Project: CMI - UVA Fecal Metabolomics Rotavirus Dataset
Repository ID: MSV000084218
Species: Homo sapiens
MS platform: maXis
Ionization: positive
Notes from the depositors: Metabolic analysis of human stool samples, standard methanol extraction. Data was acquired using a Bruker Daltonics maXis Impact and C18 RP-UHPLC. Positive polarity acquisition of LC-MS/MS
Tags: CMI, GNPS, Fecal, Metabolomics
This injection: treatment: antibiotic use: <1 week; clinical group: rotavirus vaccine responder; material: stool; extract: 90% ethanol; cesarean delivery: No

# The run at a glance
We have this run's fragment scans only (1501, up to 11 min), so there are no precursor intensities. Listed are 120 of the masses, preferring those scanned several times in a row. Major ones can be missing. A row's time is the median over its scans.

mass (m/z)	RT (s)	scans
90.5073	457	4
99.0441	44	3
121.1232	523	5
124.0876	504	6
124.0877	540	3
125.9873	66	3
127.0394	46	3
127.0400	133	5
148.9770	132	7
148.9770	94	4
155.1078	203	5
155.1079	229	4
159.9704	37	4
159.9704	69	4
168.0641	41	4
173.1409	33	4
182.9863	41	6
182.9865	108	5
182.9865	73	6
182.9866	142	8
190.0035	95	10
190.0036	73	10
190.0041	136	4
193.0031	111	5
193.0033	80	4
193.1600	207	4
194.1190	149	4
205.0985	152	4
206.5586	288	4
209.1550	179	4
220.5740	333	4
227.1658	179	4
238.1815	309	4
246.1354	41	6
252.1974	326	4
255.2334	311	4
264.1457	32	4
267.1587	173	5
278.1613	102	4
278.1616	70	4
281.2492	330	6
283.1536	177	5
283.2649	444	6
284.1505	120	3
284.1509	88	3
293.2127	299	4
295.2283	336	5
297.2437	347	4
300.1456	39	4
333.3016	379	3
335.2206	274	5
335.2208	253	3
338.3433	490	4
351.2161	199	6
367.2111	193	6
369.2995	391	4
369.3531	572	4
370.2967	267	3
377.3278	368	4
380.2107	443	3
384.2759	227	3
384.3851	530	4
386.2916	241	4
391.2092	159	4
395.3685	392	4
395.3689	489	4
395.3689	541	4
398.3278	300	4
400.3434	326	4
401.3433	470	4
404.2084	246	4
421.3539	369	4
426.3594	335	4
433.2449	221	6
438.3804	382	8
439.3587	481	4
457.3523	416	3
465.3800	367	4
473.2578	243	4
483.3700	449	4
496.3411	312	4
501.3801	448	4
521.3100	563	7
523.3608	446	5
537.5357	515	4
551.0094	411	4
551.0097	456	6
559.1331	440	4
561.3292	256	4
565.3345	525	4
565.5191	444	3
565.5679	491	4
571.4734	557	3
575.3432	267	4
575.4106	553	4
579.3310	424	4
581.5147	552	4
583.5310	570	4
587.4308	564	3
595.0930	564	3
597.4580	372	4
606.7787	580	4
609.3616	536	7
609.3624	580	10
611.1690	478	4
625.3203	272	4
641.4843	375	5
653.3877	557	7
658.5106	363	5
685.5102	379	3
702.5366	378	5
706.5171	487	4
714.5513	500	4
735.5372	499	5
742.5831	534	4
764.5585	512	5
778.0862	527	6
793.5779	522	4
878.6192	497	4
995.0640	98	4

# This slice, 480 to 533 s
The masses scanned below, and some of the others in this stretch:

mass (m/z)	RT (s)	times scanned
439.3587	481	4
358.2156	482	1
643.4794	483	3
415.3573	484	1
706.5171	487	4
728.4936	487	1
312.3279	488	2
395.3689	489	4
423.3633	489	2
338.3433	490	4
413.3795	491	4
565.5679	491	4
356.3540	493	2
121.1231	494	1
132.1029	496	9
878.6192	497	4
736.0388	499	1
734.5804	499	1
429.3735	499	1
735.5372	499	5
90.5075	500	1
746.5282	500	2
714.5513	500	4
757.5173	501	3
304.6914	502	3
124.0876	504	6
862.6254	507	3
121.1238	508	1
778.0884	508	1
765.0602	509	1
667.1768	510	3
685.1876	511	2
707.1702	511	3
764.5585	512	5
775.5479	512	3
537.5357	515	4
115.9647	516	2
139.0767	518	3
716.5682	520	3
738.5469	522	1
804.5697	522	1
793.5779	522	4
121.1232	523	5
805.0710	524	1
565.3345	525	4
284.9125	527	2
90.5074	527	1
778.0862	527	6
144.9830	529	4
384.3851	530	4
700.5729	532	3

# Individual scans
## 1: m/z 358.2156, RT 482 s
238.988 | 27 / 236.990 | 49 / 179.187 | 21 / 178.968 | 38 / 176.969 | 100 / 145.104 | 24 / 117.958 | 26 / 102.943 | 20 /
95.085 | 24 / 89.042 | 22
Not annotated.

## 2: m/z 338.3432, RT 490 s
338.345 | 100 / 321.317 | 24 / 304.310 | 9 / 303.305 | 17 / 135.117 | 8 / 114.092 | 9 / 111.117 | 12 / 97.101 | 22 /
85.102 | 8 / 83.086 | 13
C22H44NO+; most likely C22H43NO as [M+H]+. No structure assigned. (p = 0.96).
Fragment ions:
  338.345: C22H44NO+ (precursor)
  321.317: C22H41O+ loss of NH3
  303.305: C22H39+ loss of H2O + NH3
  114.092: C6H12NO+
  111.117: C8H15+
  97.101: C7H13+
  85.102: C6H13+
  83.086: C6H11+

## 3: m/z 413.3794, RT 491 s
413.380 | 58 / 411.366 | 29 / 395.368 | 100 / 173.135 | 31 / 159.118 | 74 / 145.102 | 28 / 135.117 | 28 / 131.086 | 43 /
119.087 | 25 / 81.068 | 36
Composition C29H49O+; not identified further. (p = 1.00). Likely class: Steroids and steroid derivatives.
Structure candidates for C29H50O2 [M+H-H2O]+, most likely first:
  Ikshusterol, CCC(CCC(C)C1CCC2C3C(O)C=C4CC(O)CCC4(C)C3CCC12C)C(C)C: 0.20
  something else: 0.80
Fragment ions:
  413.380: C29H49O+ (precursor)
  395.368: C29H47+ loss of H2O
  159.118: C12H15+
  145.102: C11H13+
  135.117: C10H15+
  131.086: C10H11+
  119.087: C9H11+

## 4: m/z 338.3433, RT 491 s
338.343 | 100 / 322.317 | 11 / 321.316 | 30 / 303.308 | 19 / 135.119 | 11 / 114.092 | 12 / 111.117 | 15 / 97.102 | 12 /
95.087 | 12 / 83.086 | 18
C22H44NO+; most likely C22H43NO as [M+H]+. No structure assigned. (p = 0.96).
Fragment ions:
  338.343: C22H44NO+ (precursor)
  321.316: C22H41O+ loss of NH3
  303.308: C22H39+ loss of H2O + NH3
  114.092: C6H12NO+
  111.117: C8H15+
  97.102: C7H13+
  95.087: C7H11+
  83.086: C6H11+

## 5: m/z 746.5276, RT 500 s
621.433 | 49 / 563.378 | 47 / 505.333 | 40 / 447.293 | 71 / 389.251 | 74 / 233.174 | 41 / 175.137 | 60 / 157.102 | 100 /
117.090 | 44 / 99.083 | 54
Low-mass fragments fit 157.102 C12H13+.

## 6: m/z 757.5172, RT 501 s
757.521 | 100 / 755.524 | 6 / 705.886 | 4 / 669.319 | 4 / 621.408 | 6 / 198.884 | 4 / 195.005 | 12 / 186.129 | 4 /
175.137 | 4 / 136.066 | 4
Unknown.

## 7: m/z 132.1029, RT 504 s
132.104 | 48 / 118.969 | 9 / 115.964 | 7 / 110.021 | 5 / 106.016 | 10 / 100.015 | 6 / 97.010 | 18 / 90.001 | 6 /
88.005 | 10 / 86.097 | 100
C6H14NO2+; most likely C6H13NO2 as [M+H]+. No structure assigned. (p = 0.82). Likely class: Carboxylic acids and derivatives. This scan alone may not settle the call.
Fragment ions:
  132.104: C6H14NO2+ (precursor)
  86.097: C5H12N+ loss of CH2O2

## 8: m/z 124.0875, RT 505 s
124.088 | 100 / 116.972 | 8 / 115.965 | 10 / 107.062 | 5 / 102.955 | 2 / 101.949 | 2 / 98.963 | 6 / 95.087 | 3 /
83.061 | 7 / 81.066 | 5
Composition C6H10N3+; not identified further. This scan alone may not settle the call.

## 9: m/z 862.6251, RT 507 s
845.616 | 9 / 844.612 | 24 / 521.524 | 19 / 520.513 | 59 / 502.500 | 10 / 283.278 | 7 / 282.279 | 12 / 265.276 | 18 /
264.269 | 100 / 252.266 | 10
A weak lead: Hex2Cer 34:1;O2, C46H87NO13, [M+H]+. This scan alone may not settle the call. (p = 0.58).
Fragment ions:
  520.513: C34H66NO2+
  502.500: C34H64NO+
  282.279: C18H36NO+
  264.269: C18H34N+

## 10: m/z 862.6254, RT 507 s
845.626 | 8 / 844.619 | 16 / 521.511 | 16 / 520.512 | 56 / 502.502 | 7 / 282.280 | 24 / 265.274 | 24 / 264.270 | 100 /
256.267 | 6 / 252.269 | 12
Hex2Cer 18:1;O2/16:0, C46H87NO13, [M+H]+ (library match).
Fragment ions:
  844.619: C46H86NO12+ loss of H2O
  520.512: C34H66NO2+
  502.502: C34H64NO+
  282.280: C18H36NO+
  264.270: C18H34N+
  252.269: C17H34N+

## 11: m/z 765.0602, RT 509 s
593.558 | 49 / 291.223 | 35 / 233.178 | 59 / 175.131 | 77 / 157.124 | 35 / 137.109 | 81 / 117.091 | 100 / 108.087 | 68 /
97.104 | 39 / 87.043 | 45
Low-mass fragments fit 157.124 C9H17O2+, 137.109 C8H13N2+.

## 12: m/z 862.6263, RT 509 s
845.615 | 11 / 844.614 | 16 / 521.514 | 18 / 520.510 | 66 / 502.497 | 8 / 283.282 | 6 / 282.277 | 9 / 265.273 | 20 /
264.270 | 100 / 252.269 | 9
[M+H]+ of Hex2Cer 18:1;O2/16:0, C46H87NO13; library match, given at the level the spectrum supports.
Fragment ions:
  520.510: C34H66NO2+
  264.270: C18H34N+
  252.269: C17H34N+

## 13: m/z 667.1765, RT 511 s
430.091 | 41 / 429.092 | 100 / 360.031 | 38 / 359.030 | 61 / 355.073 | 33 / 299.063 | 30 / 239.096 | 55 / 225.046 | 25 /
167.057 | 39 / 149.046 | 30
Reads as siloxane background ion. (p = 0.95)

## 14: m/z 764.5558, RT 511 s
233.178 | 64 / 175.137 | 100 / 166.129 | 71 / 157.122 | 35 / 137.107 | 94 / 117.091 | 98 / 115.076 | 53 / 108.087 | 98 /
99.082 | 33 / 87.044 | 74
Low-mass fragments fit 137.107 C8H13N2+, 99.082 C6H11O+, 87.044 C4H7O2+.

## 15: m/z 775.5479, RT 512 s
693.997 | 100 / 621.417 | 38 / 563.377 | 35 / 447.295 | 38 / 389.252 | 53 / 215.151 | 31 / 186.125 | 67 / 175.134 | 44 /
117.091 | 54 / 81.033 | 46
No confident match or formula.

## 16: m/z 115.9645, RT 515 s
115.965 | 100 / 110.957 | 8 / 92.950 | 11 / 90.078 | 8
Reads as inorganic or metal-containing ion. This scan alone may not settle the call. (p = 0.77)

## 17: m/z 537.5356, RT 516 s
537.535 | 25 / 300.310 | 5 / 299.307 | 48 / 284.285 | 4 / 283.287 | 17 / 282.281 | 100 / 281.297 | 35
Tentatively N-[2-(hexadecanoylamino)ethyl]hexadecanamide, CCCCCCCCCCCCCCCC(=O)NCCNC(=O)CCCCCCCCCCCCCCC or a related isomer (C34H68N2O2, [M+H]+). (p = 0.65). Likely class: Fatty Acyls.
Fragment ions:
  537.535: C34H69N2O2+ (precursor)
  299.307: C18H39N2O+
  282.281: C18H36NO+
  281.297: C18H37N2+

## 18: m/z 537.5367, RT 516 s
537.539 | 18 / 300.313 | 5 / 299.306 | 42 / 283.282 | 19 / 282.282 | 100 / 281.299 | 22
Tentatively N-[2-(hexadecanoylamino)ethyl]hexadecanamide, CCCCCCCCCCCCCCCC(=O)NCCNC(=O)CCCCCCCCCCCCCCC or a related isomer (C34H68N2O2, [M+H]+). This scan alone may not settle the call. (p = 0.61).
Fragment ions:
  537.539: C34H69N2O2+ (precursor)
  299.306: C18H39N2O+
  282.282: C18H36NO+

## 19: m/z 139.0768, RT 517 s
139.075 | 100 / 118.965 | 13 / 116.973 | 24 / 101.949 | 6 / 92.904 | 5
Reads as inorganic or metal-containing ion. This scan alone may not settle the call. (p = 0.54)

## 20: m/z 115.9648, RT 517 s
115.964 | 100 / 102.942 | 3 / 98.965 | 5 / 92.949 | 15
Reads as inorganic or metal-containing ion. This scan alone may not settle the call. (p = 0.66)

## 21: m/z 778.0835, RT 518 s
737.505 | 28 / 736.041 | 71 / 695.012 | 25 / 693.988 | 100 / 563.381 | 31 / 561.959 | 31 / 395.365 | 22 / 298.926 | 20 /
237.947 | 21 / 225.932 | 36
Losses from the precursor: C3H6 to 736.041.

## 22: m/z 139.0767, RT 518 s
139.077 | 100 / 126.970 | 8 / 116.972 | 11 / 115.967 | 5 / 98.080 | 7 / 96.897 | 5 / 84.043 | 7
Best ion formula, uncertain: C8H11O2+. This scan alone may not settle the call.

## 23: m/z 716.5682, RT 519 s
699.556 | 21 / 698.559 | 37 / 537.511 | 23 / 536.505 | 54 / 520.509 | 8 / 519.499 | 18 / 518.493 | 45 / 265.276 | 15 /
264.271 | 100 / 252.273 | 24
C40H78NO9+; most likely C40H77NO9 as [M+H]+. No structure assigned. (p = 0.97). Likely class: Sphingolipids.
Fragment ions:
  698.559: C40H76NO8+ loss of H2O
  536.505: C34H66NO3+
  520.509: C34H66NO2+
  518.493: C34H64NO2+
  264.271: C18H34N+

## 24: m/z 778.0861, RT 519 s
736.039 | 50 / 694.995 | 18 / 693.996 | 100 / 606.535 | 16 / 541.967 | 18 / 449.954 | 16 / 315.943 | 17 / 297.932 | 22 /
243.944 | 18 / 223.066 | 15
Losses from the precursor: C3H6 to 736.039.

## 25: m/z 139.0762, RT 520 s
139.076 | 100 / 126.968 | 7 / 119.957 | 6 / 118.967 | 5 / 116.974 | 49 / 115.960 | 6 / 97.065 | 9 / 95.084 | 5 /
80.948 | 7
Best ion formula, uncertain: C8H11O2+. This scan alone may not settle the call.

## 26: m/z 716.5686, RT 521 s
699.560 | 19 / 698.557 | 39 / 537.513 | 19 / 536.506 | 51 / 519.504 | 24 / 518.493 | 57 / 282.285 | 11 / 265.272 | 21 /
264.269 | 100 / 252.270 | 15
C40H78NO9+; most likely C40H77NO9 as [M+H]+. No structure assigned. (p = 0.99). Likely class: Sphingolipids.
Fragment ions:
  698.557: C40H76NO8+ loss of H2O
  536.506: C34H66NO3+
  264.269: C18H34N+
  252.270: C17H34N+

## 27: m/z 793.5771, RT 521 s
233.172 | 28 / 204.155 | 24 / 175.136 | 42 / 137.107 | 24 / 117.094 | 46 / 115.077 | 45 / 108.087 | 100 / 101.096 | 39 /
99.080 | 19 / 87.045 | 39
Low-mass fragments fit 137.107 C8H13N2+, 87.045 C4H7O2+.

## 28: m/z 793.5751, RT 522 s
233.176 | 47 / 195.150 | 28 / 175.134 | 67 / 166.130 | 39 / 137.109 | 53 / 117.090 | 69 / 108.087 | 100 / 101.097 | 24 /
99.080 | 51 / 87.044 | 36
Low-mass fragments fit 137.109 C8H13N2+, 101.097 C6H13O+, 87.044 C4H7O2+.

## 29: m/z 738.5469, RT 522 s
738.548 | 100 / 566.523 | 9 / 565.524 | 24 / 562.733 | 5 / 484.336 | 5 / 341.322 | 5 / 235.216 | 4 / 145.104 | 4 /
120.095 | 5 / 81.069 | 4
Best ion formula, uncertain: C40H77NNaO9+. This ion alone may not settle the call.

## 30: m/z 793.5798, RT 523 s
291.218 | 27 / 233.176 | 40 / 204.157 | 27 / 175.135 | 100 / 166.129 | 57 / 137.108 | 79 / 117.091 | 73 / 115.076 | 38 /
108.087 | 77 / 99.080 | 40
Low-mass fragments fit 137.108 C8H13N2+.

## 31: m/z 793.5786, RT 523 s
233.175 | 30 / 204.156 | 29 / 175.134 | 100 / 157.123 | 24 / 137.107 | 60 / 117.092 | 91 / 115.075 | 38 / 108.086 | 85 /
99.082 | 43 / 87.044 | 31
Low-mass fragments fit 117.092 C6H13O2+, 99.082 C6H11O+, 87.044 C4H7O2+.

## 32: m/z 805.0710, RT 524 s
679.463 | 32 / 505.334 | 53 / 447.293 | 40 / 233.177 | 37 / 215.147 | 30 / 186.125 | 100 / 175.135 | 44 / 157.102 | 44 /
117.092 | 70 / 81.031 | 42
Low-mass fragments fit 157.102 C12H13+, 117.092 C6H13O2+.

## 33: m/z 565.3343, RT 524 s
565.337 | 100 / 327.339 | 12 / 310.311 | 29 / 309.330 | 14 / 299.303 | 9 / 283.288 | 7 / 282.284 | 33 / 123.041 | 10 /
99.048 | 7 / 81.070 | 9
Low-mass fragments fit 81.070 C6H9+.

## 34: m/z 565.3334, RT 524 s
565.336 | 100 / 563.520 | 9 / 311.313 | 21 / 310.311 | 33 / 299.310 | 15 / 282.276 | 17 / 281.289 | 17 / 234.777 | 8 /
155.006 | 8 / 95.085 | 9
Low-mass fragments fit 95.085 C7H11+.

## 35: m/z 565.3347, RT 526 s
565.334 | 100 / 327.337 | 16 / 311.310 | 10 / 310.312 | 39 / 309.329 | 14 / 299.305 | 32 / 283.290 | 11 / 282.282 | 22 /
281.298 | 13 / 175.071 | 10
Not annotated.

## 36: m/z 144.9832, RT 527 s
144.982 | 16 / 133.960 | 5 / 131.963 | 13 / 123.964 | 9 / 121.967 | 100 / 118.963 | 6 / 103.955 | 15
Reads as inorganic or metal-containing ion. (p = 0.80)

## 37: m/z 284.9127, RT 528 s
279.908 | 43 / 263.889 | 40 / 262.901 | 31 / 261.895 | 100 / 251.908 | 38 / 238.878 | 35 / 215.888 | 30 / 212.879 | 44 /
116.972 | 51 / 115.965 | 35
Reads as inorganic or metal-containing ion. (p = 0.65)

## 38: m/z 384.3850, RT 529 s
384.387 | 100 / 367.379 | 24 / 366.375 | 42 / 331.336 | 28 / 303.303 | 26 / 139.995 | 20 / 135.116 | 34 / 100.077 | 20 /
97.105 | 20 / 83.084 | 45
Best ion formula, uncertain: C24H50NO2+.

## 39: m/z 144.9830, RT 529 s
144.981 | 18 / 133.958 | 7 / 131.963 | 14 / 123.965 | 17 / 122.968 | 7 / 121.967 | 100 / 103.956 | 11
Reads as inorganic or metal-containing ion. (p = 0.80)

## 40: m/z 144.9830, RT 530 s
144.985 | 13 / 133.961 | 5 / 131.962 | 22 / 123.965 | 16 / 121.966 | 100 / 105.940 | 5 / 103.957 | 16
Reads as inorganic or metal-containing ion. (p = 0.80)

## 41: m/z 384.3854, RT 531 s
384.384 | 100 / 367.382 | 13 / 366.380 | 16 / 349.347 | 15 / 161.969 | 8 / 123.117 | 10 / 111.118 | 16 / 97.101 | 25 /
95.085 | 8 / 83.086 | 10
Best ion formula, uncertain: C24H50NO2+.

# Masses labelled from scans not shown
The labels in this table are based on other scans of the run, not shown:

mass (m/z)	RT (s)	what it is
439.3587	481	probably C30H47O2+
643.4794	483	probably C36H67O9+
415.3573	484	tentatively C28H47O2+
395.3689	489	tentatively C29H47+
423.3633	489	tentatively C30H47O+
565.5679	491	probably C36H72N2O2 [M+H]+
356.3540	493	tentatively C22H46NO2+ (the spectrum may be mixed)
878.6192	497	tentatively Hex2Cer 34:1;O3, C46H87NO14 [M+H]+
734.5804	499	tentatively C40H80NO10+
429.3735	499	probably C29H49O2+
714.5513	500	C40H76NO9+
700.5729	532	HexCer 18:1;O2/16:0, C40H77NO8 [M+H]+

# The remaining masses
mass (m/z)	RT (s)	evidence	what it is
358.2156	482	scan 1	not assigned
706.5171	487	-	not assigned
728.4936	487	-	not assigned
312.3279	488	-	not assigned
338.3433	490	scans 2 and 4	probably C22H43NO [M+H]+
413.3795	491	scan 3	C29H49O+
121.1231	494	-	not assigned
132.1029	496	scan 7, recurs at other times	probably C6H13NO2 [M+H]+ (perhaps background, or a peak's tail)
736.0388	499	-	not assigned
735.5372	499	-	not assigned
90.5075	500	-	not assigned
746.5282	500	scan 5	not assigned
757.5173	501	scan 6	not assigned
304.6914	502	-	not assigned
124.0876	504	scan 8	probably C6H10N3+
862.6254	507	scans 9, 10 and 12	putatively Hex2Cer 18:1;O2/16:0, C46H87NO13 [M+H]+
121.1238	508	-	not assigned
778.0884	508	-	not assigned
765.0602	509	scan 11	not assigned
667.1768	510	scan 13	probably a siloxane background ion
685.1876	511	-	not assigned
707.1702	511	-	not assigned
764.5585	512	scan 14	not assigned
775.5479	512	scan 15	not assigned
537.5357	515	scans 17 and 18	tentatively N-[2-(hexadecanoylamino)ethyl]hexadecanamide or an isomer, C34H68N2O2 [M+H]+, usually a lab contaminant
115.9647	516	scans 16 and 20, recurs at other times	probably an inorganic or metal-containing ion (perhaps background, or a peak's tail)
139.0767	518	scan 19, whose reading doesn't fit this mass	not assigned
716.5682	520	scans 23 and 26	probably C40H77NO9 [M+H]+
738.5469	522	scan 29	tentatively C40H77NNaO9+
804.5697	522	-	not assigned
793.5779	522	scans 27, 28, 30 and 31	not assigned
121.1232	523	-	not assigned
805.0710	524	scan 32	not assigned
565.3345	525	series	probably a PEG-type polymer or detergent, in a series with steps of C2H4O
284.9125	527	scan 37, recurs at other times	probably an inorganic or metal-containing ion (perhaps background, or a peak's tail)
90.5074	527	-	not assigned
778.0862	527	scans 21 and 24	not assigned
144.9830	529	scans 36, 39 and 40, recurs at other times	probably an inorganic or metal-containing ion (perhaps background, or a peak's tail)
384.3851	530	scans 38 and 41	tentatively C24H50NO2+